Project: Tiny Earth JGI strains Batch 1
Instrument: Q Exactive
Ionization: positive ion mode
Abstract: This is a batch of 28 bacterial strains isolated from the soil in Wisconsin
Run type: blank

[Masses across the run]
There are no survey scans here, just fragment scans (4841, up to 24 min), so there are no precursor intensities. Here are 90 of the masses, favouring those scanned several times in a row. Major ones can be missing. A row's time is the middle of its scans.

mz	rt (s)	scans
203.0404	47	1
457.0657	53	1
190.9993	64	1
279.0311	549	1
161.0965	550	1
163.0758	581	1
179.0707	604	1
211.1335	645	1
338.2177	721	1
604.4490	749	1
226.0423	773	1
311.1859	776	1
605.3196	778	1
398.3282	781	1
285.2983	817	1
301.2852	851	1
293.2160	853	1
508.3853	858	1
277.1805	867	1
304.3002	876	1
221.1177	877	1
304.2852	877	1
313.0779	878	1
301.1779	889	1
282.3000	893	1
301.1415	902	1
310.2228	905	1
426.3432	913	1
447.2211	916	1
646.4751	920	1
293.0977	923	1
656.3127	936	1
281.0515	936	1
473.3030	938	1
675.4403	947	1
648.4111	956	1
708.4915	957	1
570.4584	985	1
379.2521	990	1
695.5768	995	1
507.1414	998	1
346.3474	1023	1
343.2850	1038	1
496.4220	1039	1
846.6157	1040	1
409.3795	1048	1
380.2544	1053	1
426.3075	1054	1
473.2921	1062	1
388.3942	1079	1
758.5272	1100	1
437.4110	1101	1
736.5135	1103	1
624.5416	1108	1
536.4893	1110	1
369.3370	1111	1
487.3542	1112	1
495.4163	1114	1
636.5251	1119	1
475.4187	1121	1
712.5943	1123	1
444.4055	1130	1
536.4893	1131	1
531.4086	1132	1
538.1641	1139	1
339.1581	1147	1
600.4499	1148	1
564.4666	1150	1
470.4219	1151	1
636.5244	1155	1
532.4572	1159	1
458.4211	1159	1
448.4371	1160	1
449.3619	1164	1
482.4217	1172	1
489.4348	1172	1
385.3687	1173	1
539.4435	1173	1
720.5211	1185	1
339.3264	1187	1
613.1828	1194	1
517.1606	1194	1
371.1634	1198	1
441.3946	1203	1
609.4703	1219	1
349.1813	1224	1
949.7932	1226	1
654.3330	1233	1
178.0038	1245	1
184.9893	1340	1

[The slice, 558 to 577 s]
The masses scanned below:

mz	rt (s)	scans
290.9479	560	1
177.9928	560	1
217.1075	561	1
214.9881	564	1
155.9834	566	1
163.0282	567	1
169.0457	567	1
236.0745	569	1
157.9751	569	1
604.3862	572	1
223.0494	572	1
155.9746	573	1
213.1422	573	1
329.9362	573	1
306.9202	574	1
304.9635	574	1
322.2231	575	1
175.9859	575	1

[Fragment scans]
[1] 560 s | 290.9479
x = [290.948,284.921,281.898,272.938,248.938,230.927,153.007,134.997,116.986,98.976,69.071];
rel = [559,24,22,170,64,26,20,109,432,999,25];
Reads as inorganic or metal-containing ion.

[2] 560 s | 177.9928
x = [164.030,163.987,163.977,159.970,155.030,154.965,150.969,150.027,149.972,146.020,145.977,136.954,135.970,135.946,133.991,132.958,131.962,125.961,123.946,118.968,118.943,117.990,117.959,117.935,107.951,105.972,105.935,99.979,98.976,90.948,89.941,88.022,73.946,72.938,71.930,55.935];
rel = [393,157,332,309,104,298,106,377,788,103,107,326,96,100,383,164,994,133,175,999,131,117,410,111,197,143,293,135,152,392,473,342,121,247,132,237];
Reads as inorganic or metal-containing ion.

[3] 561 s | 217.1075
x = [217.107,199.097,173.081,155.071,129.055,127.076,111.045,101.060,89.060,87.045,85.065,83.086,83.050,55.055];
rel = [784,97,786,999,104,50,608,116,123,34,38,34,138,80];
[M+H]+ of C10H16O5; best candidate, uncertain: Lactone G (AA-DEG), O=C1CCCCC(=O)OCCOCCO1.
Possible structures for C10H16O5 [M+H]+ (probability): Lactone G (AA-DEG), O=C1CCCCC(=O)OCCOCCO1: 0.62; not listed: 0.38
Fragment ions: 55.055 C4H7+; 83.050 C5H7O+; 89.060 C4H9O2+; 101.060 C5H9O2+; 111.045 C6H7O2+; 127.076 C7H11O2+ (C3H6O3 lost); 129.055 C6H9O3+ (C4H8O2 lost); 155.071 C8H11O3+ (C2H6O2 lost); 173.081 C8H13O4+ (C2H4O lost); 199.097 C10H15O4+ (H2O lost); 217.107 precursor

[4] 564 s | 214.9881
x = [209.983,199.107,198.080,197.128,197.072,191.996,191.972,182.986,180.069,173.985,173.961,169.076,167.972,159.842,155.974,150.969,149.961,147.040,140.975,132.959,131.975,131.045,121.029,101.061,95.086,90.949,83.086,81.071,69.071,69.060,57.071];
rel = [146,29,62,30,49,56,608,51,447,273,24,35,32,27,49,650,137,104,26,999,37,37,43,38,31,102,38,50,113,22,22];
Reads as inorganic or metal-containing ion.

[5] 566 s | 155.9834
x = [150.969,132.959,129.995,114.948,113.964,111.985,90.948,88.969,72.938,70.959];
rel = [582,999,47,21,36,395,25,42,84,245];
Reads as inorganic or metal-containing ion.

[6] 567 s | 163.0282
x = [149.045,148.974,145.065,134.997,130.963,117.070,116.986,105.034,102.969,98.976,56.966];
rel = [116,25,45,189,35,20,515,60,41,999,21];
Reads as inorganic or metal-containing ion.

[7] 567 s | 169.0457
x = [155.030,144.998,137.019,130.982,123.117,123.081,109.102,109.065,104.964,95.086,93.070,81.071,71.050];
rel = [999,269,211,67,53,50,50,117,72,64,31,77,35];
Precursor loses CH4O to 137.019. By mass alone: 81.071 C6H9+.

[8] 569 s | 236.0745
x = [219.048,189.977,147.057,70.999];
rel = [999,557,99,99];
Tentative composition C12H14NO2S+.
Fragment ions: 219.048 C12H11O2S+ (NH3 lost)

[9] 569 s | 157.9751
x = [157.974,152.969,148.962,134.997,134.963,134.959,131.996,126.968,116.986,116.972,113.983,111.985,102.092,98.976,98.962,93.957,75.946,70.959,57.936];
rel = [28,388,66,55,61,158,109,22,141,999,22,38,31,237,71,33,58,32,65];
Reads as inorganic or metal-containing ion.

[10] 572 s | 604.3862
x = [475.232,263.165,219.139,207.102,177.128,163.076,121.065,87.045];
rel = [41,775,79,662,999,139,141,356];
Likely Cc1cc(CCC(=O)OCCOCCOCCOC(=O)CCc2cc(C)c(O)c(C(C)(C)C)c2)cc(C(C)(C)C)c1O (C34H50O8, [M+NH4]+). Likely class: Benzene and substituted derivatives.
Possible structures for C34H50O8 [M+NH4]+ (probability): Cc1cc(CCC(=O)OCCOCCOCCOC(=O)CCc2cc(C)c(O)c(C(C)(C)C)c2)cc(C(C)(C)C)c1O: 0.73; not listed: 0.27
Fragment ions: 87.045 C4H7O2+; 121.065 C8H9O+; 163.076 C10H11O2+; 177.128 C12H17O+ from *Cc1cc(C)c(O)c(C(C)(C)C)c1; 207.102 C12H15O3+; 219.139 C14H19O2+ from *C(=O)CCc1cc(C)c(O)c(C(C)(C)C)c1; 263.165 C16H23O3+ from *CCOC(=O)CCc1cc(C)c(O)c(C(C)(C)C)c1

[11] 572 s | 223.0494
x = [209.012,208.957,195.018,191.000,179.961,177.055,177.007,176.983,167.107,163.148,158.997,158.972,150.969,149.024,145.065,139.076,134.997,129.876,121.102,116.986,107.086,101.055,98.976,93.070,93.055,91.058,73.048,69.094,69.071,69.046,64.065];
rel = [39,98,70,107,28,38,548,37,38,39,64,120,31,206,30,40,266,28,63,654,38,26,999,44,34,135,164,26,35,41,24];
Likely calcium adduct ion: CaC6H15O6+.

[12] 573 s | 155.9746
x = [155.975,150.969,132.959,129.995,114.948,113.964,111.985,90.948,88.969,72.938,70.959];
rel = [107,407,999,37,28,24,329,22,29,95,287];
Reads as inorganic or metal-containing ion.

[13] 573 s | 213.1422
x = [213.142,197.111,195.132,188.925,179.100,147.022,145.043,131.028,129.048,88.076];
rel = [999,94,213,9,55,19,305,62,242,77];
Precursor loses H2O to 195.132.

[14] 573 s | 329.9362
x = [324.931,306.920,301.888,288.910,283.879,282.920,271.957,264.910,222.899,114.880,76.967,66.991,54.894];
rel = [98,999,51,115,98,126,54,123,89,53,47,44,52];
Reads as inorganic or metal-containing ion.

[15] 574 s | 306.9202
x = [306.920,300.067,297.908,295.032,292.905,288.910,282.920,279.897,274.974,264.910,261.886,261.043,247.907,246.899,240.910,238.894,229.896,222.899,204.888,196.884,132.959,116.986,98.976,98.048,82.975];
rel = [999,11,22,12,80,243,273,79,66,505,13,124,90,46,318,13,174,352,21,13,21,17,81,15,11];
Reads as inorganic or metal-containing ion.

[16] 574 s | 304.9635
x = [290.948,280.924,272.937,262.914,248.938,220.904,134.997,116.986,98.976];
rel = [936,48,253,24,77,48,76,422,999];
Reads as inorganic or metal-containing ion.

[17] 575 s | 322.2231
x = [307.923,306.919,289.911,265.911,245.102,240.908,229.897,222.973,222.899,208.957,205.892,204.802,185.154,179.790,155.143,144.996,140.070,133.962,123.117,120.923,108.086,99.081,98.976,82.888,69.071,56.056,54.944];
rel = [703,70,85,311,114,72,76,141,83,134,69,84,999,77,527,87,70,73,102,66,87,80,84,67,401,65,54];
Tentative composition C15H32NO6+.
Fragment ions: 69.071 C5H9+; 99.081 C6H11O+; 123.117 C9H15+; 155.143 C10H19O+; 185.154 C11H21O2+

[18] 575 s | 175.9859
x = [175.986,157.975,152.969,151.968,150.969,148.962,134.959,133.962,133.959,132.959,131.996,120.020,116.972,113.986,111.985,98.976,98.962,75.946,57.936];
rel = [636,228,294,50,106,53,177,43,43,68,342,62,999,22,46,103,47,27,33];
Reads as inorganic or metal-containing ion.

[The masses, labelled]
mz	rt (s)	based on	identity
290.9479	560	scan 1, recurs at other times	probably an inorganic or metal-containing ion (perhaps background, or a peak's tail)
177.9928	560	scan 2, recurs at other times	probably an inorganic or metal-containing ion (perhaps background, or a peak's tail)
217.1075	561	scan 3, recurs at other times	tentatively Lactone G (AA-DEG), C10H16O5 [M+H]+, usually a lab contaminant (perhaps background, or a peak's tail)
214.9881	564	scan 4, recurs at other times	probably an inorganic or metal-containing ion (perhaps background, or a peak's tail)
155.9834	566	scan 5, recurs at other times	probably an inorganic or metal-containing ion (perhaps background, or a peak's tail)
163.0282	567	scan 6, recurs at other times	probably an inorganic or metal-containing ion (perhaps background, or a peak's tail)
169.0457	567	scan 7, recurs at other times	unassigned (perhaps background, or a peak's tail)
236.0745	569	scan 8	tentatively C12H14NO2S+
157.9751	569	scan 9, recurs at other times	probably an inorganic or metal-containing ion (perhaps background, or a peak's tail)
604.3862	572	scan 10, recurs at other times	likely Cc1cc(CCC(=O)OCCOCCOCCOC(=O)CCc2cc(C)c(O)c(C(C)(C)C)c2)cc(C(C)(C)C)c1O, C34H50O8 [M+NH4]+, usually a lab contaminant (perhaps background, or a peak's tail)
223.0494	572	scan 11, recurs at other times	probably a calcium adduct ion (perhaps background, or a peak's tail)
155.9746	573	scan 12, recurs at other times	probably an inorganic or metal-containing ion (perhaps background, or a peak's tail)
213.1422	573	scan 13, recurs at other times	unassigned (perhaps background, or a peak's tail)
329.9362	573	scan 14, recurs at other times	probably an inorganic or metal-containing ion (perhaps background, or a peak's tail)
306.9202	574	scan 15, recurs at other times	probably an inorganic or metal-containing ion (perhaps background, or a peak's tail)
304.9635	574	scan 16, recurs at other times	probably an inorganic or metal-containing ion (perhaps background, or a peak's tail)
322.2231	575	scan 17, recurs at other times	tentatively C15H32NO6+ (perhaps background, or a peak's tail)
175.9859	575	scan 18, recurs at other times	probably an inorganic or metal-containing ion (perhaps background, or a peak's tail)